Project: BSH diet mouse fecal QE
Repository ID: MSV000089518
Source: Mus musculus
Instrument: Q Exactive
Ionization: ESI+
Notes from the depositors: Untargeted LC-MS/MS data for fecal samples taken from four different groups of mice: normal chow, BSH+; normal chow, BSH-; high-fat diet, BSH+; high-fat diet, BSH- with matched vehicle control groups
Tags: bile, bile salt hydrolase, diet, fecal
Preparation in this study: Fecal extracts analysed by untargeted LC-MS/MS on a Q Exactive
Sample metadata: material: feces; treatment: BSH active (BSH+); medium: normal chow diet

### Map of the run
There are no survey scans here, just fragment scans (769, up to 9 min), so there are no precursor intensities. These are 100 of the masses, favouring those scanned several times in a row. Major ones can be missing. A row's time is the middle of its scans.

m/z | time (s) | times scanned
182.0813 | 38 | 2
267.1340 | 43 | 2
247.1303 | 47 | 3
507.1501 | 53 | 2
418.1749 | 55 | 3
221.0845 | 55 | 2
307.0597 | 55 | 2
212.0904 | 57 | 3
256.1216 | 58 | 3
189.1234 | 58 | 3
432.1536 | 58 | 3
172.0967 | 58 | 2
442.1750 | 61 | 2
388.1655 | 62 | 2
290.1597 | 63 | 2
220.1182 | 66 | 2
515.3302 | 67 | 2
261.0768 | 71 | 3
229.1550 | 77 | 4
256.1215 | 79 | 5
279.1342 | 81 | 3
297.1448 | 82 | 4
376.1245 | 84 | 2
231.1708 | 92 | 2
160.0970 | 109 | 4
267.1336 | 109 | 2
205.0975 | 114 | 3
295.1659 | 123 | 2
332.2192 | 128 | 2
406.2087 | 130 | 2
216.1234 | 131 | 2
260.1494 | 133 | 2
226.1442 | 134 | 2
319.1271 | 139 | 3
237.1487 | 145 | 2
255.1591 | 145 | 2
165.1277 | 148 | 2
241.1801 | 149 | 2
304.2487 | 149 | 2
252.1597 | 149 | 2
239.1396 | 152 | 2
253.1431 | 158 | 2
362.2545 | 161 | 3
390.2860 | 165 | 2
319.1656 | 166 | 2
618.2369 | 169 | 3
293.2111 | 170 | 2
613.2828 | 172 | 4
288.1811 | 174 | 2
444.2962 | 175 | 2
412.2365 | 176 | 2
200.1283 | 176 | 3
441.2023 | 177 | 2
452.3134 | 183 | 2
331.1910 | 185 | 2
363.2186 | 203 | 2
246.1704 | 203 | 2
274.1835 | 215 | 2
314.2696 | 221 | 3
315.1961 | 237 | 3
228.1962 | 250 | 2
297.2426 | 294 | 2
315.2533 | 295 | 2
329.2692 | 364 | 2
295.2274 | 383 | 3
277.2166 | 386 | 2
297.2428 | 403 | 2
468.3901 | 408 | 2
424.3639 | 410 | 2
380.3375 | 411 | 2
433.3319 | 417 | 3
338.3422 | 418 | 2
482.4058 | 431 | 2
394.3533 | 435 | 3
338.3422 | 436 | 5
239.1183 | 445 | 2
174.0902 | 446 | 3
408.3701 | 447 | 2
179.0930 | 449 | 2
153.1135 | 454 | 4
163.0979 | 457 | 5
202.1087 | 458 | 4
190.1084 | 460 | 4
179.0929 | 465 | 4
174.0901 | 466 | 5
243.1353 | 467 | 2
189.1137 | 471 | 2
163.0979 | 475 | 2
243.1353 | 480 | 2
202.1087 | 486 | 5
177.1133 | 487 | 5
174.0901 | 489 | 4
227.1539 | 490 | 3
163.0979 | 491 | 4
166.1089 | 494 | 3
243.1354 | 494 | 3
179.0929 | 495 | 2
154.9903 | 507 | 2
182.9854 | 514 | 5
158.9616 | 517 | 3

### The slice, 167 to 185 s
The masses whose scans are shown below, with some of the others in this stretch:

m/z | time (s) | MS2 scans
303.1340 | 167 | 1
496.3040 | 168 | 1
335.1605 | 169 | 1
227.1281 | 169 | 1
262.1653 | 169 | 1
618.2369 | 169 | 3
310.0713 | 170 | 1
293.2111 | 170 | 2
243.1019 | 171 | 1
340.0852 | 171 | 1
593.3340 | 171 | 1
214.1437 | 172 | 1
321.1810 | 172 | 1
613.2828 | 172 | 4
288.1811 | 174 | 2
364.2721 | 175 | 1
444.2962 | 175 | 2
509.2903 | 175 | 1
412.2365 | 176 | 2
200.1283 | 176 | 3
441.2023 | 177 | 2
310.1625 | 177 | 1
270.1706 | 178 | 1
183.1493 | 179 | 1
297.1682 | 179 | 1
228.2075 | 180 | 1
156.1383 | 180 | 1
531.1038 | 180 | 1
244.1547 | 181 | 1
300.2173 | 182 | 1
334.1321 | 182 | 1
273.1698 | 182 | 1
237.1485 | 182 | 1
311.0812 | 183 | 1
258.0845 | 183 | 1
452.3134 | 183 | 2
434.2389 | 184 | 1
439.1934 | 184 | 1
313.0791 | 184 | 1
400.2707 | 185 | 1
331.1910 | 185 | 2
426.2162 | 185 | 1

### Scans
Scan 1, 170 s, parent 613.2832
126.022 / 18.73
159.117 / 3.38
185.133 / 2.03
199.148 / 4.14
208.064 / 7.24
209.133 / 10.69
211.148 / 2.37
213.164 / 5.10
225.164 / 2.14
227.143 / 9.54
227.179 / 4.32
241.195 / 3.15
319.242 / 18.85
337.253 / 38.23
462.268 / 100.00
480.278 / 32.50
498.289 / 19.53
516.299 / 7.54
The ion is C26H49N2O10S2+.

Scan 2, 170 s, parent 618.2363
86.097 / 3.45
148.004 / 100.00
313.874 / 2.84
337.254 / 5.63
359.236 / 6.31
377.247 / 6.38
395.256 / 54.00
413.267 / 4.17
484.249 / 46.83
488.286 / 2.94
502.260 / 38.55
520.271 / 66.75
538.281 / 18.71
Tentatively 3-Sulfocholyltaurine, CC(CCC(=O)NCCS(=O)(=O)O)C1CCC2C3C(O)CC4CC(OS(=O)(=O)O)CCC4(C)C3CC(O)C12C or a related isomer (C26H45NO10S2, [M+Na]+). (p = 0.52). Class: Steroids and steroid derivatives.
Chance of each structure for C26H45NO10S2 [M+Na]+: 0.14 3-Sulfocholyltaurine, CC(CCC(=O)NCCS(=O)(=O)O)C1CCC2C3C(O)CC4CC(OS(=O)(=O)O)CCC4(C)C3CC(O)C12C | 0.09 CC(CCC(=O)NCCS(=O)(=O)O)C1CCC2C3C(OS(=O)(=O)O)CC4CC(O)CCC4(C)C3CC(O)C12C | 0.07 CC(CCC(=O)NCCS(=O)(=O)O)C1CCC2C3C(OS(=O)(=O)O)C(O)C4CC(O)CCC4(C)C3CCC12C | 0.70 not listed

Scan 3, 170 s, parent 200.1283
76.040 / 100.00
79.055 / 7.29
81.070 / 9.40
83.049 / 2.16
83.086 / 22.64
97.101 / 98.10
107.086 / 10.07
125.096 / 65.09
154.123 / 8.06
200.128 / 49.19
Fragment formulas: 125.096 C8H13O+, 107.086 C8H11+, 97.101 C7H13+, 83.086 C6H11+, 81.070 C6H9+, 76.040 C2H6NO2+. The ion is C10H18NO3+. (p = 1.00) Class: Carboxylic acids and derivatives.

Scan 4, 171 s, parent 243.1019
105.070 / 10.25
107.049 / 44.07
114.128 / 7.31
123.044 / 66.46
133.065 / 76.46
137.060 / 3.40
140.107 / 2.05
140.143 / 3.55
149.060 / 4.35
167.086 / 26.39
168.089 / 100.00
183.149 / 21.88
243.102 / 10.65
Peaks explained: 167.086 C13H11+, 133.065 C9H9O+, 123.044 C7H7O2+, 107.049 C7H7O+. The ion is C15H15O3+. (p = 1.00) Class: Isoflavonoids.

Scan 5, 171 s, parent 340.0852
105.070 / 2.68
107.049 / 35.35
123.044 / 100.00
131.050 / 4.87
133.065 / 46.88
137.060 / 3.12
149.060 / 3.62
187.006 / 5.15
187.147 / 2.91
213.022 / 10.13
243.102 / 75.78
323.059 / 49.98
Fragment formulas: 243.102 C15H15O3+, 123.044 C7H7O2+. C15H18NO6S+; most likely C15H14O6S as [M+NH4]+. No structure assigned. (p = 0.97).
Chance of each structure for C15H14O6S [M+NH4]+: 0.24 O=S(=O)(O)Oc1ccc(C2COc3cc(O)ccc3C2)cc1 | 0.03 O=S(=O)(O)Oc1cccc(C2COc3cc(O)ccc3C2)c1 (in silico) | 0.03 O=S(=O)(O)Oc1ccc2c(c1)OCC(c1ccc(O)cc1)C2 (in silico) | 0.70 not listed

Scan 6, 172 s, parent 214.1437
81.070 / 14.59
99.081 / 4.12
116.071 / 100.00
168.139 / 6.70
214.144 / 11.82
Fragment formulas: 168.139 C10H18NO+, 116.071 C5H10NO2+, 99.081 C6H11O+, 81.070 C6H9+. C11H20NO3+; most likely C11H19NO3 as [M+H]+. No structure assigned. (p = 1.00). Class: Carboxylic acids and derivatives.
Chance of each structure for C11H19NO3 [M+H]+: 0.10 1-(4-methylpentanoyl)pyrrolidine-2-carboxylic acid, CC(C)CCC(=O)N1CCCC1C(=O)O (in silico) | 0.04 1-hexanoylpyrrolidine-2-carboxylic acid, CCCCCC(=O)N1CCCC1C(=O)O | 0.86 not listed

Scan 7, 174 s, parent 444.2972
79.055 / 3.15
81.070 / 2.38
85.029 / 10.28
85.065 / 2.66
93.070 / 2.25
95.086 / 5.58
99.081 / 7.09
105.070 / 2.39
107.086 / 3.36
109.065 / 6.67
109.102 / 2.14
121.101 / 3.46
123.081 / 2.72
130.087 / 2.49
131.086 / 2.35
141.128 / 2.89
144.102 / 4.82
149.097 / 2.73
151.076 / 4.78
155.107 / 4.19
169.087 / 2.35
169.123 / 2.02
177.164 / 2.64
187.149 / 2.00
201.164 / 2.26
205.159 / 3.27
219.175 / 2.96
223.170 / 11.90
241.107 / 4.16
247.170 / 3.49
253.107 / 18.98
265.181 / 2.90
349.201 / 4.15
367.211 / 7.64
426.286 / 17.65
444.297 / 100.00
Losses from the precursor: H2O to 426.286. Assigned ions: 426.286 C23H40NO6+, 223.170 C14H23O2+, 85.029 C4H5O2+. Tentative composition C23H42NO7+. (p = 0.59)

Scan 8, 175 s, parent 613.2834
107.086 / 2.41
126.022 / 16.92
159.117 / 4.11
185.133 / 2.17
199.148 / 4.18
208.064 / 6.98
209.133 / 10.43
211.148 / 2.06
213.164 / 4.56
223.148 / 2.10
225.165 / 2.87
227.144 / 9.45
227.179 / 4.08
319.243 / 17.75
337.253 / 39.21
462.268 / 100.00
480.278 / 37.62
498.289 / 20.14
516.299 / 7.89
Appears at about the same time as scan 2, and the two masses fit one molecule, C26H45NO10S2, as [M+Na]+ there and [M+NH4]+ here. The ion is then C26H49N2O10S2+.

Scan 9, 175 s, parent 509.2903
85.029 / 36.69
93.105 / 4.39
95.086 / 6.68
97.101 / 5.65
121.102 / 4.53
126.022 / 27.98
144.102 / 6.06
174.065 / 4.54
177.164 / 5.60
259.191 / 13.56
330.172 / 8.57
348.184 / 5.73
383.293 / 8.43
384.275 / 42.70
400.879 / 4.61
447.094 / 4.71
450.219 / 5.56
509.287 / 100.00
Peaks explained: 384.275 C21H38NO5+, 259.191 C14H27O4+, 144.102 C7H14NO2+, 126.022 C2H8NO3S+, 95.086 C7H11+, 85.029 C4H5O2+. C23H45N2O8S+; most likely C23H44N2O8S as [M+H]+. No structure assigned. (p = 0.93). Class: Fatty Acyls.
Chance of each structure for C23H44N2O8S [M+H]+: 0.22 C[N+](C)(C)CC(CC(=O)[O-])OC(=O)CCCCCCCCCCCCC(=O)NCCS(=O)(=O)O (in silico) | 0.78 not listed

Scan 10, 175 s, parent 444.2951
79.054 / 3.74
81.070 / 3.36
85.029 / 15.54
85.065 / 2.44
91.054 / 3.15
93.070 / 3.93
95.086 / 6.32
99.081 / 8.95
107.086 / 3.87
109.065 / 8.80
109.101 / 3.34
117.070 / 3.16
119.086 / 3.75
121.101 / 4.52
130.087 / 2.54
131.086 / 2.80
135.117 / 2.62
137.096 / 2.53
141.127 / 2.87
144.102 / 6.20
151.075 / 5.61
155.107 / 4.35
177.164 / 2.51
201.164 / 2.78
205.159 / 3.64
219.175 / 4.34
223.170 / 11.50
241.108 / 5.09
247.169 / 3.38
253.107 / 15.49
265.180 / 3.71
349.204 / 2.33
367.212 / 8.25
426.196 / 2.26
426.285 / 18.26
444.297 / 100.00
Tentative composition C23H42NO7+. (p = 0.59)

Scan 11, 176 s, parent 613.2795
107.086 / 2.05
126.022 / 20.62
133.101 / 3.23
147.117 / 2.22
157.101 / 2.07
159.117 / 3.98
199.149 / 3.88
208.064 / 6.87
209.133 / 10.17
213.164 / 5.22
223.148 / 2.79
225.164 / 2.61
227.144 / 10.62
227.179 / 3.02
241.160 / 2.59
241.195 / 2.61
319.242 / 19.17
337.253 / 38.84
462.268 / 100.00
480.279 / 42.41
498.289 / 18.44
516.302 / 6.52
Elutes with scan 2, and the two masses fit one molecule, C26H45NO10S2, as [M+Na]+ there and [M+NH4]+ here. The ion is then C26H49N2O10S2+.

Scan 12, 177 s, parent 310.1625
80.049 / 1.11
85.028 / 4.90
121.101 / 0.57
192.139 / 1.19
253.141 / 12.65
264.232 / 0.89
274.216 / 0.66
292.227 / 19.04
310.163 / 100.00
The ion is C14H25NNaO5+. This ion alone may not settle the call.

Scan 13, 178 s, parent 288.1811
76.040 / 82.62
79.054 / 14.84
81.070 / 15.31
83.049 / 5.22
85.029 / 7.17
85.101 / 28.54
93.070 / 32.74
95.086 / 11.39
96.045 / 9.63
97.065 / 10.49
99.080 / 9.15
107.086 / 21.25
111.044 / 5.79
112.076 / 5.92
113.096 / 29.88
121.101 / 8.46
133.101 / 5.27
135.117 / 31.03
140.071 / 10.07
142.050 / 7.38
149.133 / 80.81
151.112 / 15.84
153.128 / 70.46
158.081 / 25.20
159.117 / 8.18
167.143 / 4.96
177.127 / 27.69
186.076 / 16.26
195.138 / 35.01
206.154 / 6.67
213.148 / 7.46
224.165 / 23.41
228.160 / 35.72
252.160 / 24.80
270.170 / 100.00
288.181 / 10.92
Assigned ions: 270.170 C14H24NO4+, 153.128 C10H17O+, 149.133 C11H17+, 76.040 C2H6NO2+. C14H26NO5+; most likely C14H25NO5 as [M+H]+. No structure assigned. (p = 0.80) Class: Carboxylic acids and derivatives.

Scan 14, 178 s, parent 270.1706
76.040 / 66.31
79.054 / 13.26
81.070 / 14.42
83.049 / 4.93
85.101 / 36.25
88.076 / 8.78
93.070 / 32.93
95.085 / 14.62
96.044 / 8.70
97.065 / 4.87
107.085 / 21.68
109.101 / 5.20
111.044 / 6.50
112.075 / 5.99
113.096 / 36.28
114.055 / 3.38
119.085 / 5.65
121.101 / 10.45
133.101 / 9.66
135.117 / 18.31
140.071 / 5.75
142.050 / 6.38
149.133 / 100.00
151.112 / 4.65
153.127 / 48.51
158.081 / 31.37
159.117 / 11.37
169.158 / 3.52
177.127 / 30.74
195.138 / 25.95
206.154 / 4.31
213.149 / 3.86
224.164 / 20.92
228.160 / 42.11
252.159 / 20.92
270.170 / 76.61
Comes out with scan 13, and the two masses fit one molecule, C14H25NO5, as [M+H]+ there and [M+H-H2O]+ here. That would make the ion C14H24NO4+.

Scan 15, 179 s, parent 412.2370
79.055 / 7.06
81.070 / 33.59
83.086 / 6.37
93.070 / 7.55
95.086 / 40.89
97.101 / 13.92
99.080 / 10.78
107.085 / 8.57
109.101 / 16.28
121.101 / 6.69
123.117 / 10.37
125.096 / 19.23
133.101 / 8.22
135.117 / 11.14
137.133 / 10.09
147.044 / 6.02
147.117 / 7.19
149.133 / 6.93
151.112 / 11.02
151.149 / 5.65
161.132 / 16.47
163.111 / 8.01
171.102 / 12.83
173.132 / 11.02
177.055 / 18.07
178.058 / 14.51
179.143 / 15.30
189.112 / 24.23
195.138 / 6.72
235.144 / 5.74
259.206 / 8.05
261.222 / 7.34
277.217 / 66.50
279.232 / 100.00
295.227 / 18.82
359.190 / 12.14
Tentative composition C18H38NO7S+. (p = 0.72)

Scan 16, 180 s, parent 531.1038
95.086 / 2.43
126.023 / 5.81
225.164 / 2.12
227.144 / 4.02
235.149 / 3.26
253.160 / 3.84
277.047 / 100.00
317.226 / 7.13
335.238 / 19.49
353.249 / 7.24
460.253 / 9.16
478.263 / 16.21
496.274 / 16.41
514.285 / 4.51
Tentative composition C30H20NaO8+. (p = 0.73)

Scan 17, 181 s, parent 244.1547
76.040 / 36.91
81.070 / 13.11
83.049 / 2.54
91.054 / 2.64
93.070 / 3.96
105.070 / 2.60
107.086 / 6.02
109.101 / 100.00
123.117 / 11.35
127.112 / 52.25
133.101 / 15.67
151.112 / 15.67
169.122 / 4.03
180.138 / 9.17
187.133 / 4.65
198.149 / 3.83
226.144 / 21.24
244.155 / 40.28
Assigned product ions: 226.144 C12H20NO3+, 151.112 C10H15O+, 133.101 C10H13+, 127.112 C8H15O+, 109.101 C8H13+, 76.040 C2H6NO2+. The ion is C12H22NO4+. (p = 1.00) Class: Carboxylic acids and derivatives.

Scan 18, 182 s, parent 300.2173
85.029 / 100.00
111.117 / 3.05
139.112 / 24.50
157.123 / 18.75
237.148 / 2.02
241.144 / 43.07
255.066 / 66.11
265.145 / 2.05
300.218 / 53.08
Level 3: CAR 9:1 | C16H29NO4 | [M+H]+.

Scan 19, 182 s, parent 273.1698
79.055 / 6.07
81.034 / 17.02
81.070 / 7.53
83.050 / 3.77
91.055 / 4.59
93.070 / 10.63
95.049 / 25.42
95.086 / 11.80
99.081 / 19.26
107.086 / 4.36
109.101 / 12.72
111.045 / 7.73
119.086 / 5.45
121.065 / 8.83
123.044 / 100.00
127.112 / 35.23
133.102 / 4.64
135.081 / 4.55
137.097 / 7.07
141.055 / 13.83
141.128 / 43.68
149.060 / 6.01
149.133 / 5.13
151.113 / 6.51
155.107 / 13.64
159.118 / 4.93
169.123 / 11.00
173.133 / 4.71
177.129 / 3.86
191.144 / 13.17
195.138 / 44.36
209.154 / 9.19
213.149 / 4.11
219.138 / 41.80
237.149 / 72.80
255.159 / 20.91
Losses from the precursor: 2 H2O to 237.149, 3 H2O to 219.138, C5H8O4 to 141.128, C6H10O4 to 127.112. C14H25O5+; most likely C14H24O5 as [M+H]+. No structure assigned. (p = 0.76)

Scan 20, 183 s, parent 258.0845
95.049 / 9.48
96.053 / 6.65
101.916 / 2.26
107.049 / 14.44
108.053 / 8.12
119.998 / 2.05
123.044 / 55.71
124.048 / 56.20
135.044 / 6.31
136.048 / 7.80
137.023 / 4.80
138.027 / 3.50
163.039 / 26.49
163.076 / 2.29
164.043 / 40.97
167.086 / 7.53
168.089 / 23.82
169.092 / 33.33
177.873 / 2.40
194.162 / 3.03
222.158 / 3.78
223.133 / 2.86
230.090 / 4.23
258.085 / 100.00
Low-mass fragments fit 123.044 C7H7O2+, 107.049 C7H7O+, 95.049 C6H7O+.

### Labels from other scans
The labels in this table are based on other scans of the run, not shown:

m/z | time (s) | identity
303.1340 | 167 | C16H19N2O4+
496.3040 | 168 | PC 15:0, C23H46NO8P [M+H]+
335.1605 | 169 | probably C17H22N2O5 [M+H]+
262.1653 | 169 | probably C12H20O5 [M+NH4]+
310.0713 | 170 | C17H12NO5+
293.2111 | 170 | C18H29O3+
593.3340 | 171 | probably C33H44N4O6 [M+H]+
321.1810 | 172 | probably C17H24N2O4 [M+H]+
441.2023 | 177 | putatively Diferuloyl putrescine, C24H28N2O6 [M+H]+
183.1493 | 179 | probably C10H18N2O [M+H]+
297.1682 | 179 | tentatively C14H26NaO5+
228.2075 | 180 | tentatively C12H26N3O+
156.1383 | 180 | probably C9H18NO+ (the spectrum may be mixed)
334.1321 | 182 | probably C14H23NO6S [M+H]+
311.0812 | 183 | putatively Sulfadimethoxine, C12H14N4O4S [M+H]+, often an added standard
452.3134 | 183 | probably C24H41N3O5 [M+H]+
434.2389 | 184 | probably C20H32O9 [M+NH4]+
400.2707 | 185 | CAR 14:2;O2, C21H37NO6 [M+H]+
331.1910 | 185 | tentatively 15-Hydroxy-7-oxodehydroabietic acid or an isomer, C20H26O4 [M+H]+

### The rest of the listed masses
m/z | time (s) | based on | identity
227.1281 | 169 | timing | probably [M+H-H2O]+ of the molecule that gives 262.1653 (C12H20O5)
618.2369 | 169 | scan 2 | tentatively 3-Sulfocholyltaurine or an isomer, C26H45NO10S2 [M+Na]+
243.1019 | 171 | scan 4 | C15H15O3+
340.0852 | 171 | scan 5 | probably C15H14O6S [M+NH4]+
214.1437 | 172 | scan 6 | probably C11H19NO3 [M+H]+
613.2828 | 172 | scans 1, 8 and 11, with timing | probably [M+NH4]+ of the molecule that gives 618.2369 (tentatively 3-Sulfocholyltaurine or an isomer)
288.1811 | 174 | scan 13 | probably C14H25NO5 [M+H]+
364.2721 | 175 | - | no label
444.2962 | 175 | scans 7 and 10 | tentatively C23H42NO7+
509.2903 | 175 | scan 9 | probably C23H44N2O8S [M+H]+
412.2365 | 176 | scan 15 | tentatively C18H38NO7S+
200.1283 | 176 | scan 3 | C10H18NO3+
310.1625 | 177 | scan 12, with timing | probably [M+Na]+ of the molecule that gives 288.1811 (C14H25NO5)
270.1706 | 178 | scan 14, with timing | probably [M+H-H2O]+ of the molecule that gives 288.1811 (C14H25NO5)
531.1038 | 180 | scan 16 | tentatively C30H20NaO8+
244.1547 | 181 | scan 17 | C12H22NO4+
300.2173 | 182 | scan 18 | CAR 9:1, C16H29NO4 [M+H]+
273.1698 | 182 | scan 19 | probably C14H24O5 [M+H]+
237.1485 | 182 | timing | probably [M+H-2H2O]+ of the molecule that gives 273.1698 (C14H24O5)
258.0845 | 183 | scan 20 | no label
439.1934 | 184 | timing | probably [M+Na]+ of the molecule that gives 434.2389 (C20H32O9)
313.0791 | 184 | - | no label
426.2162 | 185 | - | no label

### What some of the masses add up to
- At 169 s, 2 masses probably come from one molecule, C12H20O5: 262.1653 [M+NH4]+ and 227.1281 [M+H-H2O]+.
- At 169 s, 2 masses probably come from one molecule, tentatively 3-Sulfocholyltaurine or an isomer (C26H45NO10S2): 618.2369 [M+Na]+ and 613.2828 [M+NH4]+.
- At 174 s, 3 masses probably come from one molecule, C14H25NO5: 288.1811 [M+H]+, 310.1625 [M+Na]+ and 270.1706 [M+H-H2O]+.
- At 182 s, 2 masses probably come from one molecule, C14H24O5: 273.1698 [M+H]+ and 237.1485 [M+H-2H2O]+.
- At 184 s, 2 masses probably come from one molecule, C20H32O9: 434.2389 [M+NH4]+ and 439.1934 [M+Na]+.